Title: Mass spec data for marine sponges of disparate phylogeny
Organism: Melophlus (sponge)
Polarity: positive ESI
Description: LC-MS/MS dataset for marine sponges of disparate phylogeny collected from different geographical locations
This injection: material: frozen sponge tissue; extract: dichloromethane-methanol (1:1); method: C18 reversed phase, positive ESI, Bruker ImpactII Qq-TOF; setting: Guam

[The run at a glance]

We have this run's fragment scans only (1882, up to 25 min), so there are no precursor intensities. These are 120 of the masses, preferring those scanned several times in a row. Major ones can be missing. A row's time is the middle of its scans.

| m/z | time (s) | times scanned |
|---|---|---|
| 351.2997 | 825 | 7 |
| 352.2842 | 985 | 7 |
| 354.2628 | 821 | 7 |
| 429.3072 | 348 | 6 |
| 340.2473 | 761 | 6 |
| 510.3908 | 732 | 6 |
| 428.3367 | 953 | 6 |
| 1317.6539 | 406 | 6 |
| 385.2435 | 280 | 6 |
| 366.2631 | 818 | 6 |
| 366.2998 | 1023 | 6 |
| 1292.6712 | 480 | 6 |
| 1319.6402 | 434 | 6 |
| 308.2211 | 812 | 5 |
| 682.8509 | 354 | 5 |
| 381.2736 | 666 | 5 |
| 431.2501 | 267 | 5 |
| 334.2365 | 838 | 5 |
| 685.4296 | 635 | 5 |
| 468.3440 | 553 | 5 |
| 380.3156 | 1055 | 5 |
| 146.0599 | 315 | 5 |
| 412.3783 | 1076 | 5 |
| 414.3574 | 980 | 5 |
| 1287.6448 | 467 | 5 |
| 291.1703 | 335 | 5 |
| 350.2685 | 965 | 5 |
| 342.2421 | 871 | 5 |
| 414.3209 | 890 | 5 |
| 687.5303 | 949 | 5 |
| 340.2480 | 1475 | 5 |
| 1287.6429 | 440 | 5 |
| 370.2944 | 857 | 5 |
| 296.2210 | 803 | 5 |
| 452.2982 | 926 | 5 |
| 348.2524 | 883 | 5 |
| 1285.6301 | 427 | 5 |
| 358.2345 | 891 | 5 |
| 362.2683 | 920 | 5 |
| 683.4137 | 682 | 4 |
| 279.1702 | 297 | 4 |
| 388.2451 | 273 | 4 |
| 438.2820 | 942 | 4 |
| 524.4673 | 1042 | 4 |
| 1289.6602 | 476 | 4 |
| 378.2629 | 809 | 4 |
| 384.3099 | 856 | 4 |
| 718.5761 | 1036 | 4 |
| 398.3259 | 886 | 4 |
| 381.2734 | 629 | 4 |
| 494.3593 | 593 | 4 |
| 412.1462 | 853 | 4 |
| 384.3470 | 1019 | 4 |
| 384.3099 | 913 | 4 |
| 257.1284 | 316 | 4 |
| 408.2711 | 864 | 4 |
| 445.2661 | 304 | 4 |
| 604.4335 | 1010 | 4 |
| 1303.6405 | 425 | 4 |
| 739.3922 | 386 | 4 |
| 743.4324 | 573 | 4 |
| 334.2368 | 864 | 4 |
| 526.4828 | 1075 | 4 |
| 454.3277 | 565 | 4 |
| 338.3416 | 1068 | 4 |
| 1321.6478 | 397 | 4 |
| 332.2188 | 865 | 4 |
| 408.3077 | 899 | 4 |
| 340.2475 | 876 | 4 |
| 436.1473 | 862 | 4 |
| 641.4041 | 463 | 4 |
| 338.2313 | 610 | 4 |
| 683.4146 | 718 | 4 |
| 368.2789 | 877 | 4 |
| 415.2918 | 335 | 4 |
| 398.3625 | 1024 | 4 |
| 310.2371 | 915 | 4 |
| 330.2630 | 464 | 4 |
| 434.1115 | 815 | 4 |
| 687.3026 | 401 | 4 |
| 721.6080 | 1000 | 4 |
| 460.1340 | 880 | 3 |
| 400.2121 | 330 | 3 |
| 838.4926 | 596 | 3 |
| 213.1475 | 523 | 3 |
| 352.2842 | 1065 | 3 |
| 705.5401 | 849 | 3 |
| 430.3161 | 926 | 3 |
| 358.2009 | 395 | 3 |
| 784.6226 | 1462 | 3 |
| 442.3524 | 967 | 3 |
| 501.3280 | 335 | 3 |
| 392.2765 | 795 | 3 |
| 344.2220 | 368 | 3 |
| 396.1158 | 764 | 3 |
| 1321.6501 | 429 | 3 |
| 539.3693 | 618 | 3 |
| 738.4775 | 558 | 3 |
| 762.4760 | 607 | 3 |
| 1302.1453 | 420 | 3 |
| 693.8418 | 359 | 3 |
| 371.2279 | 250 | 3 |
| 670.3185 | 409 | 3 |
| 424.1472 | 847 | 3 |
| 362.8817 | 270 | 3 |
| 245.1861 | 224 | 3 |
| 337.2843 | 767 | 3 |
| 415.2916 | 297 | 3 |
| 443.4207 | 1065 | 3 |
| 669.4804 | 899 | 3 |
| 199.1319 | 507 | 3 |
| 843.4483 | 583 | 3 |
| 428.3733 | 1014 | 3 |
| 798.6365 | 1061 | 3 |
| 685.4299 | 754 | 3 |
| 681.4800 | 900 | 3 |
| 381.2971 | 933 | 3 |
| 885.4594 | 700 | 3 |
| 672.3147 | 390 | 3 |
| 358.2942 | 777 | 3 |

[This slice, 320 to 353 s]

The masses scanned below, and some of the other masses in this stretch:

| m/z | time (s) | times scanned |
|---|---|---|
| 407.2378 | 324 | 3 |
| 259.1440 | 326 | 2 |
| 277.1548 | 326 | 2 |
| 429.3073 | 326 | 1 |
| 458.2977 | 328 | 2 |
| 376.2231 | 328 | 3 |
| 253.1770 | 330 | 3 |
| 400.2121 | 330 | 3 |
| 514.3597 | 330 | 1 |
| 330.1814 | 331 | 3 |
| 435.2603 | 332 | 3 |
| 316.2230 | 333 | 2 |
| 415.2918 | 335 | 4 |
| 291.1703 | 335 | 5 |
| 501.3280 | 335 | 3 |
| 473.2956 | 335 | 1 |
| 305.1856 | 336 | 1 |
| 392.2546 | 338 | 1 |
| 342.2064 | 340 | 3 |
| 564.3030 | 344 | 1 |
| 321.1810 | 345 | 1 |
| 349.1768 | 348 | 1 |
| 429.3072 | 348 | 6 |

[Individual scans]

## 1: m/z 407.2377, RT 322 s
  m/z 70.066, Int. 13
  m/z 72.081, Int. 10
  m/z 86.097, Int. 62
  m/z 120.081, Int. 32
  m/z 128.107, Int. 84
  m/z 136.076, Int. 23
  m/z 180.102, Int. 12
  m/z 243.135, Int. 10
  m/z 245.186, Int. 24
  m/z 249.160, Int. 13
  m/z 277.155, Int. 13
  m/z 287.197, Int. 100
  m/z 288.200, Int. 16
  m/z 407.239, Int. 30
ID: Mass differences fit C6H10O5 to 245.186. Tentative formulas, best first: C18H35N2O8+, score 0.60. If right, neutral C18H34N2O8, [M+H]+. If C18H35N2O8+: peaks explained: 287.197 C14H27N2O4+, 277.155 C15H21N2O3+, 245.186 C12H25N2O3+, 243.135 C11H19N2O4+, 180.102 C10H14NO2+, 136.076 C8H10NO+, 128.107 C7H14NO+, 120.081 C8H10N+, 86.097 C5H12N+, 72.081 C4H10N+, 70.066 C4H8N+. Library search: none.

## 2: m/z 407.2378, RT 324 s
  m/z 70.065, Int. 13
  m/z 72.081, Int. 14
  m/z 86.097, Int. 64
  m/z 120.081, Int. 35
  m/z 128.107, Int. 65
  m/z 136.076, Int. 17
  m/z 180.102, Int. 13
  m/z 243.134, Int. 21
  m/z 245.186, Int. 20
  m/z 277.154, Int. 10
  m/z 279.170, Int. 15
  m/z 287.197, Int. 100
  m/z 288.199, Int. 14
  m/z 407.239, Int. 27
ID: Mass differences fit C6H10O5 to 245.186. Tentative formulas, best first: C18H35N2O8+, score 0.65. If right, neutral C18H34N2O8, [M+H]+. If C18H35N2O8+: peaks explained: 287.197 C14H27N2O4+, 279.170 C15H23N2O3+, 277.154 C15H21N2O3+, 245.186 C12H25N2O3+, 243.134 C11H19N2O4+, 180.102 C10H14NO2+, 136.076 C8H10NO+, 128.107 C7H14NO+, 120.081 C8H10N+, 86.097 C5H12N+, 72.081 C4H10N+, 70.065 C4H8N+. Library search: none.

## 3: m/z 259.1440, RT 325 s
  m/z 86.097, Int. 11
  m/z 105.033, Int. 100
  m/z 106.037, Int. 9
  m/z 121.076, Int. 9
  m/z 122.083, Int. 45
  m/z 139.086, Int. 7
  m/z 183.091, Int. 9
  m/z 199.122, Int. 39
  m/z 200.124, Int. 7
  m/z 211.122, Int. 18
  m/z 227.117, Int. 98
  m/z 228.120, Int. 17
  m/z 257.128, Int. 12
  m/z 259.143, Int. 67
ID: Ion formula probably C15H19N2O2+.
Fragment ions: m/z 86.097 C5H12N+ | m/z 105.033 C7H5O+ | m/z 121.076 C7H9N2+ | m/z 122.083 C7H10N2+• | m/z 139.086 C7H11N2O+ | m/z 183.091 C12H11N2+ | m/z 199.122 C13H15N2+ | m/z 211.122 C14H15N2+ | m/z 227.117 C14H15N2O+ | m/z 259.143 C15H19N2O2+ precursor

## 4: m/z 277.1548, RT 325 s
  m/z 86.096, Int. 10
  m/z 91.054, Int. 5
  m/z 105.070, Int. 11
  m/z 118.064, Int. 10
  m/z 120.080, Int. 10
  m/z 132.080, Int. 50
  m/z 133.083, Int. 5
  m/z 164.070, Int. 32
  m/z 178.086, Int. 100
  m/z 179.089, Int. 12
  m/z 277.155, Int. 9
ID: C15H21N2O3+; most likely C15H20N2O3 as [M+H]+. No structure assigned.
Fragment ions: m/z 86.096 C5H12N+ | m/z 91.054 C7H7+ | m/z 105.070 C8H9+ | m/z 118.064 C8H8N+ | m/z 120.080 C8H10N+ | m/z 132.080 C9H10N+ | m/z 164.070 C9H10NO2+ | m/z 178.086 C10H12NO2+ | m/z 277.155 C15H21N2O3+ precursor

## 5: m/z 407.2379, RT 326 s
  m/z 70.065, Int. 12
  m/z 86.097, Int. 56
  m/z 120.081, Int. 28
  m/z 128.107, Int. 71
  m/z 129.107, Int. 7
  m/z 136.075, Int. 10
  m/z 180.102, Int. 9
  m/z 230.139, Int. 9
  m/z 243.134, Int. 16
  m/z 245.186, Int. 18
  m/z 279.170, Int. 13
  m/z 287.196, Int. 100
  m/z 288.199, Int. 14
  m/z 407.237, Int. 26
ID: Mass differences fit C6H10O5 to 245.186. Tentative formulas, best first: C18H35N2O8+, score 0.67. If right, neutral C18H34N2O8, [M+H]+. If C18H35N2O8+: assigned product ions: 287.196 C14H27N2O4+, 279.170 C15H23N2O3+, 245.186 C12H25N2O3+, 243.134 C11H19N2O4+, 230.139 C11H20NO4+, 180.102 C10H14NO2+, 136.075 C8H10NO+, 128.107 C7H14NO+, 120.081 C8H10N+, 86.097 C5H12N+, 70.065 C4H8N+. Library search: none.

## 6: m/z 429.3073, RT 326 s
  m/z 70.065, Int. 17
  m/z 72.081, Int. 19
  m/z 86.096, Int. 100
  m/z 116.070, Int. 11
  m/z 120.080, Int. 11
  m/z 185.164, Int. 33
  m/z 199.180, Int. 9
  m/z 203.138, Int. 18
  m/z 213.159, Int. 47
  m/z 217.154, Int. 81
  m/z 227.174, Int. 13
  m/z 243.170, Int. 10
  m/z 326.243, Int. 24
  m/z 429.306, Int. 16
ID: C21H41N4O5+; most likely C21H40N4O5 as [M+H]+. No structure assigned.
Fragment ions: m/z 70.065 C4H8N+ | m/z 72.081 C4H10N+ | m/z 86.096 C5H12N+ | m/z 116.070 C5H10NO2+ | m/z 120.080 C8H10N+ | m/z 185.164 C10H21N2O+ | m/z 199.180 C11H23N2O+ | m/z 203.138 C9H19N2O3+ | m/z 213.159 C11H21N2O2+ | m/z 217.154 C10H21N2O3+ | m/z 227.174 C12H23N2O2+ | m/z 243.170 C12H23N2O3+ | m/z 326.243 C17H32N3O3+ | m/z 429.306 C21H41N4O5+ precursor

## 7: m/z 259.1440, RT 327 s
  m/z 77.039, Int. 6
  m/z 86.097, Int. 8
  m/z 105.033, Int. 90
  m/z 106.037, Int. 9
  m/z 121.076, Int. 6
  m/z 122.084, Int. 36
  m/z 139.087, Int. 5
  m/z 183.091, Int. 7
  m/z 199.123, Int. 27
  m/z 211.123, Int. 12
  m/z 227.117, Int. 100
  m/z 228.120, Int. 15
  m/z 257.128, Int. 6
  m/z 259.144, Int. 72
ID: Ion formula probably C15H19N2O2+.
Fragment ions: m/z 77.039 C6H5+ | m/z 86.097 C5H12N+ | m/z 105.033 C7H5O+ | m/z 121.076 C7H9N2+ | m/z 122.084 C7H10N2+• | m/z 139.087 C7H11N2O+ | m/z 183.091 C12H11N2+ | m/z 199.123 C13H15N2+ | m/z 211.123 C14H15N2+ | m/z 227.117 C14H15N2O+ | m/z 259.144 C15H19N2O2+ precursor

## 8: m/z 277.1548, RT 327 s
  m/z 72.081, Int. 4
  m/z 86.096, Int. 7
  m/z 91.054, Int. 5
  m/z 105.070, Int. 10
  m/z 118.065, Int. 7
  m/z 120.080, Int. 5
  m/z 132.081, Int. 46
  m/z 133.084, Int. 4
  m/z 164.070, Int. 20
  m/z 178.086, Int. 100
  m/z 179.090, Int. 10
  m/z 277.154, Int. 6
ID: C15H21N2O3+; most likely C15H20N2O3 as [M+H]+. No structure assigned.
Fragment ions: m/z 86.096 C5H12N+ | m/z 91.054 C7H7+ | m/z 105.070 C8H9+ | m/z 118.065 C8H8N+ | m/z 120.080 C8H10N+ | m/z 132.081 C9H10N+ | m/z 164.070 C9H10NO2+ | m/z 178.086 C10H12NO2+ | m/z 277.154 C15H21N2O3+ precursor

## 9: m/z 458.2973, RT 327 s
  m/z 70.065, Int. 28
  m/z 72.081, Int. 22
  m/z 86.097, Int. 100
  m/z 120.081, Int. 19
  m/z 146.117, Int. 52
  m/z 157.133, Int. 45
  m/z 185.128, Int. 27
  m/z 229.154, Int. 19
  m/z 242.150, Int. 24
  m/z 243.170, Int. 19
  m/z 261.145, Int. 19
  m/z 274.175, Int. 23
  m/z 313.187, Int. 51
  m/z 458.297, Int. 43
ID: C21H40N5O6+; most likely C21H39N5O6 as [M+H]+. No structure assigned.
Fragment ions: m/z 70.065 C4H8N+ | m/z 72.081 C4H10N+ | m/z 86.097 C5H12N+ | m/z 120.081 C8H10N+ | m/z 146.117 C7H16NO2+ | m/z 157.133 C8H17N2O+ | m/z 185.128 C9H17N2O2+ | m/z 229.154 C11H21N2O3+ | m/z 242.150 C11H20N3O3+ | m/z 243.170 C12H23N2O3+ | m/z 261.145 C11H21N2O5+ | m/z 274.175 C12H24N3O4+ | m/z 313.187 C14H25N4O4+ | m/z 458.297 C21H40N5O6+ precursor

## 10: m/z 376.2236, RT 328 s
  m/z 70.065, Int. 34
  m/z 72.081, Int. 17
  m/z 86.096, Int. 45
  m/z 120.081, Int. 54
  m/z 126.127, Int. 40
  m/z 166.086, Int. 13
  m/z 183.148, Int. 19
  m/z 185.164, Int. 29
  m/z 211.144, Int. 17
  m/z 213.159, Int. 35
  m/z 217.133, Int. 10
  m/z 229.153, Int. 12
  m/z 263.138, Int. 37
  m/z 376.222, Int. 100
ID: C20H30N3O4+; most likely C20H29N3O4 as [M+H]+. No structure assigned. This scan alone may not settle the call.
Fragment ions: m/z 70.065 C4H8N+ | m/z 72.081 C4H10N+ | m/z 86.096 C5H12N+ | m/z 120.081 C8H10N+ | m/z 126.127 C8H16N+ | m/z 166.086 C9H12NO2+ | m/z 183.148 C10H19N2O+ | m/z 185.164 C10H21N2O+ | m/z 211.144 C11H19N2O2+ | m/z 213.159 C11H21N2O2+ | m/z 217.133 C13H17N2O+ | m/z 229.153 C11H21N2O3+ | m/z 263.138 C14H19N2O3+ | m/z 376.222 C20H30N3O4+ precursor

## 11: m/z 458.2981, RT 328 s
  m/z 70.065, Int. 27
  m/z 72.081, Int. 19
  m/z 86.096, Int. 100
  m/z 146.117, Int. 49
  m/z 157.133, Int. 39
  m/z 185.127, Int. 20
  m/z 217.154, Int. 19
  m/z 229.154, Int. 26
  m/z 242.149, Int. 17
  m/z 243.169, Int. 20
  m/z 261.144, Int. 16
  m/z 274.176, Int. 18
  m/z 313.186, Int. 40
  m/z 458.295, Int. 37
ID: C21H40N5O6+; most likely C21H39N5O6 as [M+H]+. No structure assigned.
Fragment ions: m/z 70.065 C4H8N+ | m/z 72.081 C4H10N+ | m/z 86.096 C5H12N+ | m/z 146.117 C7H16NO2+ | m/z 157.133 C8H17N2O+ | m/z 185.127 C9H17N2O2+ | m/z 217.154 C10H21N2O3+ | m/z 229.154 C11H21N2O3+ | m/z 242.149 C11H20N3O3+ | m/z 243.169 C12H23N2O3+ | m/z 261.144 C11H21N2O5+ | m/z 274.176 C12H24N3O4+ | m/z 313.186 C14H25N4O4+ | m/z 458.295 C21H40N5O6+ precursor

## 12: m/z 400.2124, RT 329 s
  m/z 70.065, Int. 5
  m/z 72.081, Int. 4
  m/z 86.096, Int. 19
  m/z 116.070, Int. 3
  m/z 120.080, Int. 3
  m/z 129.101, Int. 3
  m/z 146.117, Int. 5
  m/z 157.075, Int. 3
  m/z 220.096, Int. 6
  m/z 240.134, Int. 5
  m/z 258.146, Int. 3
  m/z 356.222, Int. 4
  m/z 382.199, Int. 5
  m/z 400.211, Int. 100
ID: Mass differences fit CO2 to 356.222. Small ions: 157.075 C10H9N2+, 120.080 C8H10N+, 116.070 C5H10NO2+, 86.096 C5H12N+, 72.081 C4H10N+, 70.065 C4H8N+. Commonly read as 86.096 (leucine or isoleucine immonium), 70.065 (proline immonium), though other structures fit. No confident formula. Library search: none.

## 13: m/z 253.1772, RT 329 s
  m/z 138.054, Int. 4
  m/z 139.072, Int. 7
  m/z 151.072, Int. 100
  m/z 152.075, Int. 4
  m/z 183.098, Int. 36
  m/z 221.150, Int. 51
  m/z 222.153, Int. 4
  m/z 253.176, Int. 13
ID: Mass differences fit CH4O to 221.150. No confident formula. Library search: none.

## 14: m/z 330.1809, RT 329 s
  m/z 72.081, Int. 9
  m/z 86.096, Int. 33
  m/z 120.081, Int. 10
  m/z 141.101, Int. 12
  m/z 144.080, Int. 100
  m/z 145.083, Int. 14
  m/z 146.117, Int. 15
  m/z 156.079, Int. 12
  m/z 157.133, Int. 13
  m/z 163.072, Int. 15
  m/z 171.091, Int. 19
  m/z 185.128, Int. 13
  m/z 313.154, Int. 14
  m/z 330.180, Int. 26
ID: C18H24N3O3+; most likely C18H23N3O3 as [M+H]+. No structure assigned.
Fragment ions: m/z 72.081 C4H10N+ | m/z 86.096 C5H12N+ | m/z 120.081 C8H10N+ | m/z 141.101 C7H13N2O+ | m/z 144.080 C10H10N+ | m/z 146.117 C7H16NO2+ | m/z 156.079 C11H10N+ | m/z 157.133 C8H17N2O+ | m/z 171.091 C11H11N2+ | m/z 185.128 C9H17N2O2+ | m/z 313.154 C18H21N2O3+ | m/z 330.180 C18H24N3O3+ precursor
Possible structures for C18H23N3O3 [M+H]+ (probability): 0.10 CC(C)CC(NC(=O)C1Cc2c([nH]c3ccccc23)CN1)C(=O)O (in silico) | 0.03 CCC(C)C(NC(=O)C1Cc2c([nH]c3ccccc23)CN1)C(=O)O (in silico) | 0.87 not listed

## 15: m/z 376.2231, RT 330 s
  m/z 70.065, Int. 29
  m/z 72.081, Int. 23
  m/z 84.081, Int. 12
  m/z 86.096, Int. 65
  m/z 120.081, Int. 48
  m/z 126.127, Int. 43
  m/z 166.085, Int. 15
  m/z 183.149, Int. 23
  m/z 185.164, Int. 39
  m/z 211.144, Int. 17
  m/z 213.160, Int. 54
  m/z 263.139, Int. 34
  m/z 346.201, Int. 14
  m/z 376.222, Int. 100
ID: C20H30N3O4+; most likely C20H29N3O4 as [M+H]+. No structure assigned.
Fragment ions: m/z 70.065 C4H8N+ | m/z 72.081 C4H10N+ | m/z 84.081 C5H10N+ | m/z 86.096 C5H12N+ | m/z 120.081 C8H10N+ | m/z 126.127 C8H16N+ | m/z 166.085 C9H12NO2+ | m/z 183.149 C10H19N2O+ | m/z 185.164 C10H21N2O+ | m/z 211.144 C11H19N2O2+ | m/z 213.160 C11H21N2O2+ | m/z 263.139 C14H19N2O3+ | m/z 376.222 C20H30N3O4+ precursor

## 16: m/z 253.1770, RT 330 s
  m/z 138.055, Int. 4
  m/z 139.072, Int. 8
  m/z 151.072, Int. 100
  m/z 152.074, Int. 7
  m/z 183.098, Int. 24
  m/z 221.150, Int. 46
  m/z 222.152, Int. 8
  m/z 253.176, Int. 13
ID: Mass differences fit CH4O to 221.150. No confident formula. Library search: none.

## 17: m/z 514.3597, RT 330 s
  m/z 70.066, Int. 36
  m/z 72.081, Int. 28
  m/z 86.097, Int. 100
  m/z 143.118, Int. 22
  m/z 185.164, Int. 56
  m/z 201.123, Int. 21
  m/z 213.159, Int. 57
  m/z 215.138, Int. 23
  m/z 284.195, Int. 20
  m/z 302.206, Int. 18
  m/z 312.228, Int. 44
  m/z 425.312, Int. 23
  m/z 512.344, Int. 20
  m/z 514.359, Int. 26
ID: C25H48N5O6+; most likely C25H47N5O6 as [M+H]+. No structure assigned.
Fragment ions: m/z 70.066 C4H8N+ | m/z 72.081 C4H10N+ | m/z 86.097 C5H12N+ | m/z 143.118 C7H15N2O+ | m/z 185.164 C10H21N2O+ | m/z 201.123 C9H17N2O3+ | m/z 213.159 C11H21N2O2+ | m/z 215.138 C10H19N2O3+ | m/z 284.195 C14H26N3O3+ | m/z 302.206 C14H28N3O4+ | m/z 312.228 C16H30N3O3+ | m/z 425.312 C22H41N4O4+ | m/z 514.359 C25H48N5O6+ precursor

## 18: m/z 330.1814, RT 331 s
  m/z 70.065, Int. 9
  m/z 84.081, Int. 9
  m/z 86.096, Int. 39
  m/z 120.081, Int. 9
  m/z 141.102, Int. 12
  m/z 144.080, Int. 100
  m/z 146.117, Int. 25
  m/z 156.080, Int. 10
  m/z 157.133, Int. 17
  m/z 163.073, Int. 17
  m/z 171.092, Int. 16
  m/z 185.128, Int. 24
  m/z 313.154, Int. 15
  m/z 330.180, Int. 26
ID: C18H24N3O3+; most likely C18H23N3O3 as [M+H]+. No structure assigned.
Fragment ions: m/z 70.065 C4H8N+ | m/z 84.081 C5H10N+ | m/z 86.096 C5H12N+ | m/z 120.081 C8H10N+ | m/z 141.102 C7H13N2O+ | m/z 144.080 C10H10N+ | m/z 146.117 C7H16NO2+ | m/z 156.080 C11H10N+ | m/z 157.133 C8H17N2O+ | m/z 163.073 C8H9N3O+• | m/z 171.092 C11H11N2+ | m/z 185.128 C9H17N2O2+ | m/z 313.154 C18H21N2O3+ | m/z 330.180 C18H24N3O3+ precursor
Possible structures for C18H23N3O3 [M+H]+ (probability): 0.10 CC(C)CC(NC(=O)C1Cc2c([nH]c3ccccc23)CN1)C(=O)O (in silico) | 0.03 CCC(C)C(NC(=O)C1Cc2c([nH]c3ccccc23)CN1)C(=O)O (in silico) | 0.87 not listed

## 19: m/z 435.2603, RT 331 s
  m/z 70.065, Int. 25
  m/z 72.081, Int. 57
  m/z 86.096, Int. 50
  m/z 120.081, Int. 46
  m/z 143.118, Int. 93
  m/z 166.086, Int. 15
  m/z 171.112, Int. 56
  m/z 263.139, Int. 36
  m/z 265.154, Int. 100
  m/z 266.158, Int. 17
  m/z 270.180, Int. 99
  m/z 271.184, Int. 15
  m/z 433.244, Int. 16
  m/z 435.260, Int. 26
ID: C22H35N4O5+; most likely C22H34N4O5 as [M+H]+. No structure assigned.
Fragment ions: m/z 70.065 C4H8N+ | m/z 72.081 C4H10N+ | m/z 86.096 C5H12N+ | m/z 120.081 C8H10N+ | m/z 143.118 C7H15N2O+ | m/z 166.086 C9H12NO2+ | m/z 171.112 C8H15N2O2+ | m/z 263.139 C14H19N2O3+ | m/z 265.154 C14H21N2O3+ | m/z 270.180 C13H24N3O3+ | m/z 435.260 C22H35N4O5+ precursor

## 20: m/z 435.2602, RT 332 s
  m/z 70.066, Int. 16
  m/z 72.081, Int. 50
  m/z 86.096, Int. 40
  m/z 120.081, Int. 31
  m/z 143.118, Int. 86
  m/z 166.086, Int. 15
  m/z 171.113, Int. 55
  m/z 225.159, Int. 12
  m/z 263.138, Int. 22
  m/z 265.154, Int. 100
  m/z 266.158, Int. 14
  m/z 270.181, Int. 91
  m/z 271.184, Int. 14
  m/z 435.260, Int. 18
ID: C22H35N4O5+; most likely C22H34N4O5 as [M+H]+. No structure assigned.
Fragment ions: m/z 70.066 C4H8N+ | m/z 72.081 C4H10N+ | m/z 86.096 C5H12N+ | m/z 120.081 C8H10N+ | m/z 143.118 C7H15N2O+ | m/z 166.086 C9H12NO2+ | m/z 171.113 C8H15N2O2+ | m/z 225.159 C12H21N2O2+ | m/z 263.138 C14H19N2O3+ | m/z 265.154 C14H21N2O3+ | m/z 270.181 C13H24N3O3+ | m/z 435.260 C22H35N4O5+ precursor

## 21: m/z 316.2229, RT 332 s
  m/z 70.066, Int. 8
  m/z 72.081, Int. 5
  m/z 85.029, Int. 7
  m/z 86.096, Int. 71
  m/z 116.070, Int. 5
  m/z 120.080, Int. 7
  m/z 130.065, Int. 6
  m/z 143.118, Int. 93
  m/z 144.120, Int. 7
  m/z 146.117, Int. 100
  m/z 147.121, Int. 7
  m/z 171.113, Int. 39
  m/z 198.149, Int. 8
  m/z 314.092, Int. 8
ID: C15H30N3O4+; most likely C15H29N3O4 as [M+H]+. No structure assigned.
Fragment ions: m/z 70.066 C4H8N+ | m/z 72.081 C4H10N+ | m/z 85.029 C4H5O2+ | m/z 86.096 C5H12N+ | m/z 116.070 C5H10NO2+ | m/z 120.080 C8H10N+ | m/z 130.065 C9H8N+ | m/z 143.118 C7H15N2O+ | m/z 146.117 C7H16NO2+ | m/z 171.113 C8H15N2O2+ | m/z 198.149 C11H20NO2+

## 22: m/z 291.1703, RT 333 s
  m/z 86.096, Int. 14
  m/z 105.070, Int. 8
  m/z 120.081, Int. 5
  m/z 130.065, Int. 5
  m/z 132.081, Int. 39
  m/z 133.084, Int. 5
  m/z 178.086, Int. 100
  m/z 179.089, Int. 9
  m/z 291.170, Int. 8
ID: C16H23N2O3+; most likely C16H22N2O3 as [M+H]+. No structure assigned. Likely class: Carboxylic acids and derivatives.
Fragment ions: m/z 86.096 C5H12N+ | m/z 105.070 C8H9+ | m/z 120.081 C8H10N+ | m/z 130.065 C9H8N+ | m/z 132.081 C9H10N+ | m/z 178.086 C10H12NO2+ | m/z 291.170 C16H23N2O3+ precursor
Possible structures for C16H22N2O3 [M+H]+ (probability): 0.17 CCC(C)C(N)C(=O)N1Cc2ccccc2CC1C(=O)O | 0.12 CC(C)CC(N)C(=O)N1Cc2ccccc2CC1C(=O)O | 0.71 not listed

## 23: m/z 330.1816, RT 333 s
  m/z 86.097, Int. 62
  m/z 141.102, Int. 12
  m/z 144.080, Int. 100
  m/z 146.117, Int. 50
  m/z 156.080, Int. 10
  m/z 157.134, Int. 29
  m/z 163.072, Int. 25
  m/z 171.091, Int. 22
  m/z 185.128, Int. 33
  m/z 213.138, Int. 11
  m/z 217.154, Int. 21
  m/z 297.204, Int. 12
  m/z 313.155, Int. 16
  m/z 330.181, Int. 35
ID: Mass differences fit NH3 to 313.155. Tentative formulas, best first: C18H24N3O3+, score 0.72; C15H28N3O3S+, score 0.26. If right, neutral C18H23N3O3, [M+H]+. If C18H24N3O3+: peaks explained: 313.155 C18H21N2O3+, 213.138 C14H17N2+, 185.128 C9H17N2O2+, 171.091 C11H11N2+, 157.134 C8H17N2O+, 156.080 C11H10N+, 146.117 C7H16NO2+, 144.080 C10H10N+, 141.102 C7H13N2O+, 86.097 C5H12N+. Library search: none.

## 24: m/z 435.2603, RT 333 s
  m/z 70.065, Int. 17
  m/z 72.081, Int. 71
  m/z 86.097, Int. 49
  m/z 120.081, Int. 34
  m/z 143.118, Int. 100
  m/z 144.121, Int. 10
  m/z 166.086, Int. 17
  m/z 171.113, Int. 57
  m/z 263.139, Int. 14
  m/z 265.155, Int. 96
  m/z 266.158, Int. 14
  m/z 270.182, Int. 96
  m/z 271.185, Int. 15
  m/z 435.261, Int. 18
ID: C22H35N4O5+; most likely C22H34N4O5 as [M+H]+. No structure assigned.
Fragment ions: m/z 70.065 C4H8N+ | m/z 72.081 C4H10N+ | m/z 86.097 C5H12N+ | m/z 120.081 C8H10N+ | m/z 143.118 C7H15N2O+ | m/z 166.086 C9H12NO2+ | m/z 171.113 C8H15N2O2+ | m/z 263.139 C14H19N2O3+ | m/z 265.155 C14H21N2O3+ | m/z 270.182 C13H24N3O3+ | m/z 435.261 C22H35N4O5+ precursor

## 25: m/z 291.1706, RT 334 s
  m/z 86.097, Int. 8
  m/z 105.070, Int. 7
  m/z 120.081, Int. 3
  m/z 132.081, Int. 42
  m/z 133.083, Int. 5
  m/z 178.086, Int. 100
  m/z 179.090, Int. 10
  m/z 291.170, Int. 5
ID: C16H23N2O3+; most likely C16H22N2O3 as [M+H]+. No structure assigned.
Fragment ions: m/z 86.097 C5H12N+ | m/z 105.070 C8H9+ | m/z 132.081 C9H10N+ | m/z 178.086 C10H12NO2+ | m/z 291.170 C16H23N2O3+ precursor
Possible structures for C16H22N2O3 [M+H]+ (probability): 0.17 CCC(C)C(N)C(=O)N1Cc2ccccc2CC1C(=O)O | 0.12 CC(C)CC(N)C(=O)N1Cc2ccccc2CC1C(=O)O | 0.71 not listed

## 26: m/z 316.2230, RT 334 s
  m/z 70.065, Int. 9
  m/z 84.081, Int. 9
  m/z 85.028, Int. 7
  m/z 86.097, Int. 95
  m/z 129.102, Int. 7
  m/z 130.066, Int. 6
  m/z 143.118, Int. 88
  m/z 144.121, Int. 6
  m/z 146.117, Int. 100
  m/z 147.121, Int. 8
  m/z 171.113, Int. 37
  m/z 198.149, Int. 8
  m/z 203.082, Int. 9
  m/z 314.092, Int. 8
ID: C15H30N3O4+; most likely C15H29N3O4 as [M+H]+. No structure assigned.
Fragment ions: m/z 70.065 C4H8N+ | m/z 84.081 C5H10N+ | m/z 85.028 C4H5O2+ | m/z 86.097 C5H12N+ | m/z 129.102 C6H13N2O+ | m/z 143.118 C7H15N2O+ | m/z 146.117 C7H16NO2+ | m/z 171.113 C8H15N2O2+ | m/z 198.149 C11H20NO2+

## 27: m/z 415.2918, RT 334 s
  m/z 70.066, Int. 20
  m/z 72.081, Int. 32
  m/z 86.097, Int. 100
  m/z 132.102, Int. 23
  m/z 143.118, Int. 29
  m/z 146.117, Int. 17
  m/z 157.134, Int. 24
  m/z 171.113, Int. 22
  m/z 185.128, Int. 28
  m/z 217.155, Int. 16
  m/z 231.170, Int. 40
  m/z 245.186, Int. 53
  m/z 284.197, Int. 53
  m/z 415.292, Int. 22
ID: C20H39N4O5+; most likely C20H38N4O5 as [M+H]+. No structure assigned.
Fragment ions: m/z 70.066 C4H8N+ | m/z 72.081 C4H10N+ | m/z 86.097 C5H12N+ | m/z 132.102 C6H14NO2+ | m/z 143.118 C7H15N2O+ | m/z 146.117 C7H16NO2+ | m/z 157.134 C8H17N2O+ | m/z 171.113 C8H15N2O2+ | m/z 185.128 C9H17N2O2+ | m/z 217.155 C10H21N2O3+ | m/z 231.170 C11H23N2O3+ | m/z 245.186 C12H25N2O3+ | m/z 284.197 C14H26N3O3+ | m/z 415.292 C20H39N4O5+ precursor

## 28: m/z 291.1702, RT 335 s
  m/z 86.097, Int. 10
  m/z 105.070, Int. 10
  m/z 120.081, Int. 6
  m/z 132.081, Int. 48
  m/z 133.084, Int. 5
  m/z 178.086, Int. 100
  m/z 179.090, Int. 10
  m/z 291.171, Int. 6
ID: C16H23N2O3+; most likely C16H22N2O3 as [M+H]+. No structure assigned.
Fragment ions: m/z 86.097 C5H12N+ | m/z 105.070 C8H9+ | m/z 120.081 C8H10N+ | m/z 132.081 C9H10N+ | m/z 178.086 C10H12NO2+ | m/z 291.171 C16H23N2O3+ precursor
Possible structures for C16H22N2O3 [M+H]+ (probability): 0.17 CCC(C)C(N)C(=O)N1Cc2ccccc2CC1C(=O)O | 0.12 CC(C)CC(N)C(=O)N1Cc2ccccc2CC1C(=O)O | 0.71 not listed

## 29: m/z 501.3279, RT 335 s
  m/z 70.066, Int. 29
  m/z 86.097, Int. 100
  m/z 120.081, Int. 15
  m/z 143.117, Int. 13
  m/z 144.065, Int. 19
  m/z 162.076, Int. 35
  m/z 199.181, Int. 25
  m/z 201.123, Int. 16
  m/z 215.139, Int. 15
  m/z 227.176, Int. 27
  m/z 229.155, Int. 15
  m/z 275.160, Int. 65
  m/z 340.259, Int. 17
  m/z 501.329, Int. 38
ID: Small ions: 144.065 C6H10NO3+, 120.081 C8H10N+, 86.097 C5H12N+, 70.066 C4H8N+. Commonly read as 120.081 (phenylalanine immonium), 86.097 (leucine or isoleucine immonium), 70.066 (proline immonium), though other structures fit. Tentative formulas, best first: C24H45N4O7+, score 0.09. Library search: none.

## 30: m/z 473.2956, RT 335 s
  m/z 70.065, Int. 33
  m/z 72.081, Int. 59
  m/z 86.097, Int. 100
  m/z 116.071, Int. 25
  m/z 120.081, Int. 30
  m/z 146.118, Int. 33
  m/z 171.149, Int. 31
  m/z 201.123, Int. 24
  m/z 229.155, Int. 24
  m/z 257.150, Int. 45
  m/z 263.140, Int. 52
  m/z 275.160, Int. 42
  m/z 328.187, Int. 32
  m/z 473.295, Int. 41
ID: Ion formula probably C22H41N4O7+. This spectrum alone may not be enough to confirm it.
Fragment ions: m/z 70.065 C4H8N+ | m/z 72.081 C4H10N+ | m/z 86.097 C5H12N+ | m/z 116.071 C5H10NO2+ | m/z 120.081 C8H10N+ | m/z 146.118 C7H16NO2+ | m/z 171.149 C9H19N2O+ | m/z 201.123 C9H17N2O3+ | m/z 229.155 C11H21N2O3+ | m/z 257.150 C12H21N2O4+ | m/z 275.160 C12H23N2O5+ | m/z 328.187 C15H26N3O5+ | m/z 473.295 C22H41N4O7+ precursor

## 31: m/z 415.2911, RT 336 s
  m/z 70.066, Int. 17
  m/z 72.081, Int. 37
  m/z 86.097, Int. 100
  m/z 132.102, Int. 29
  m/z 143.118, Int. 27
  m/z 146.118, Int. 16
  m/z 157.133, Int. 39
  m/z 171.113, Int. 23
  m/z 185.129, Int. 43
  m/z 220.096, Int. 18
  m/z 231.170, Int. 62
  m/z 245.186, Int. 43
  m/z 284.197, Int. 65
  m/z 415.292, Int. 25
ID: C20H39N4O5+; most likely C20H38N4O5 as [M+H]+. No structure assigned.
Fragment ions: m/z 70.066 C4H8N+ | m/z 72.081 C4H10N+ | m/z 86.097 C5H12N+ | m/z 132.102 C6H14NO2+ | m/z 143.118 C7H15N2O+ | m/z 146.118 C7H16NO2+ | m/z 157.133 C8H17N2O+ | m/z 171.113 C8H15N2O2+ | m/z 185.129 C9H17N2O2+ | m/z 220.096 C12H14NO3+ | m/z 231.170 C11H23N2O3+ | m/z 245.186 C12H25N2O3+ | m/z 284.197 C14H26N3O3+ | m/z 415.292 C20H39N4O5+ precursor

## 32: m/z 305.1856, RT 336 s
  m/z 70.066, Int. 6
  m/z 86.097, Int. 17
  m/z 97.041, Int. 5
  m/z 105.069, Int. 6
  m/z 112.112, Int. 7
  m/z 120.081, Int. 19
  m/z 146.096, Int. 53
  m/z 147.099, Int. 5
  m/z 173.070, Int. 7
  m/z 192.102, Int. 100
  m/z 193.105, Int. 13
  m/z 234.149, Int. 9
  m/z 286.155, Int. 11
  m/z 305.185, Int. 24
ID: C17H25N2O3+; most likely C17H24N2O3 as [M+H]+. No structure assigned.
Fragment ions: m/z 70.066 C4H8N+ | m/z 86.097 C5H12N+ | m/z 105.069 C8H9+ | m/z 112.112 C7H14N+ | m/z 120.081 C8H10N+ | m/z 146.096 C10H12N+ | m/z 173.070 C10H9N2O+ | m/z 192.102 C11H14NO2+ | m/z 234.149 C14H20NO2+ | m/z 305.185 C17H25N2O3+ precursor

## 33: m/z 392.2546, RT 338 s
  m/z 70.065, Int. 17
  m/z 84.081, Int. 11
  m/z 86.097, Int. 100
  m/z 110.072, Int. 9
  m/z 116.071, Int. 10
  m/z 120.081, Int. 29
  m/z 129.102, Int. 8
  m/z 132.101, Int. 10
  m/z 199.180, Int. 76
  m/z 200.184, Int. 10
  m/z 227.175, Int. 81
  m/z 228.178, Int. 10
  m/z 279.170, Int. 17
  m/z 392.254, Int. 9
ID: C21H34N3O4+; most likely C21H33N3O4 as [M+H]+. No structure assigned. Likely class: Polypeptides.
Fragment ions: m/z 70.065 C4H8N+ | m/z 84.081 C5H10N+ | m/z 86.097 C5H12N+ | m/z 110.072 C5H8N3+ | m/z 116.071 C5H10NO2+ | m/z 120.081 C8H10N+ | m/z 129.102 C6H13N2O+ | m/z 132.101 C6H14NO2+ | m/z 199.180 C11H23N2O+ | m/z 227.175 C12H23N2O2+ | m/z 279.170 C15H23N2O3+ | m/z 392.254 C21H34N3O4+ precursor
Possible structures for C21H33N3O4 [M+H]+ (probability): 0.14 Leu-Leu-Phe, CC(C)CC(N)C(=O)NC(CC(C)C)C(=O)NC(Cc1ccccc1)C(=O)O | 0.05 Ile-Leu-Phe, CCC(C)C(N)C(=O)NC(CC(C)C)C(=O)NC(Cc1ccccc1)C(=O)O | 0.04 Ile-Ile-Phe, CCC(C)C(N)C(=O)NC(C(=O)NC(Cc1ccccc1)C(=O)O)C(C)CC | 0.03 Leu-Ile-Phe, CCC(C)C(NC(=O)C(N)CC(C)C)C(=O)NC(Cc1ccccc1)C(=O)O | 0.74 not listed

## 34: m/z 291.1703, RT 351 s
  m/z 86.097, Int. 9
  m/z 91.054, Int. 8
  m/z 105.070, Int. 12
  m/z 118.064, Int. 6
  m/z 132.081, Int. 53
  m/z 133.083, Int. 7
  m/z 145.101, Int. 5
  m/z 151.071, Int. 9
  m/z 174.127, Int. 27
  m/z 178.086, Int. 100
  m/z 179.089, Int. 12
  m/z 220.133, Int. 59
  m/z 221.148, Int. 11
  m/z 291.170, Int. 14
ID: C16H23N2O3+; most likely C16H22N2O3 as [M+H]+. No structure assigned.
Fragment ions: m/z 86.097 C5H12N+ | m/z 91.054 C7H7+ | m/z 105.070 C8H9+ | m/z 118.064 C8H8N+ | m/z 132.081 C9H10N+ | m/z 145.101 C11H13+ | m/z 174.127 C12H16N+ | m/z 178.086 C10H12NO2+ | m/z 220.133 C13H18NO2+ | m/z 291.170 C16H23N2O3+ precursor
Possible structures for C16H22N2O3 [M+H]+ (probability): 0.16 CCC(C)C(N)C(=O)N1Cc2ccccc2CC1C(=O)O | 0.12 CC(C)CC(N)C(=O)N1Cc2ccccc2CC1C(=O)O | 0.72 not listed

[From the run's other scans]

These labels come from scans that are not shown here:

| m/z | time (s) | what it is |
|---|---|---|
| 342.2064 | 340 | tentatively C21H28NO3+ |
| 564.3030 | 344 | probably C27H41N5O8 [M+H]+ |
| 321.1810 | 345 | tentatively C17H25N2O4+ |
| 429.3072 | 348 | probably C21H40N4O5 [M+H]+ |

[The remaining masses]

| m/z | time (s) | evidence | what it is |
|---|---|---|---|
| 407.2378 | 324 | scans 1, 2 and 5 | unassigned |
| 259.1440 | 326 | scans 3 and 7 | tentatively C15H19N2O2+ |
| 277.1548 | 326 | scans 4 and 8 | probably C15H20N2O3 [M+H]+ |
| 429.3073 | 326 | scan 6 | probably C21H40N4O5 [M+H]+ |
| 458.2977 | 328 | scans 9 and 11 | probably C21H39N5O6 [M+H]+ |
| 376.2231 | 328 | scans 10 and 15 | probably C20H29N3O4 [M+H]+ |
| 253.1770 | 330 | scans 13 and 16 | unassigned |
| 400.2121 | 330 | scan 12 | unassigned |
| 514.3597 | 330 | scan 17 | probably C25H47N5O6 [M+H]+ |
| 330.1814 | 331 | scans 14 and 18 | probably C18H23N3O3 [M+H]+ |
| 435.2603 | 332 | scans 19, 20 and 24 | probably C22H34N4O5 [M+H]+ |
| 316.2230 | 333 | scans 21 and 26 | probably C15H29N3O4 [M+H]+ |
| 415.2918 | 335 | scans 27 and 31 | probably C20H38N4O5 [M+H]+ |
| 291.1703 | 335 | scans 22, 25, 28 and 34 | probably C16H22N2O3 [M+H]+ |
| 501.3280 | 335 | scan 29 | unassigned |
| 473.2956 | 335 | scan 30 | tentatively C22H41N4O7+ |
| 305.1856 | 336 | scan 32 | probably C17H24N2O3 [M+H]+ |
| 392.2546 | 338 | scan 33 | probably C21H33N3O4 [M+H]+ |
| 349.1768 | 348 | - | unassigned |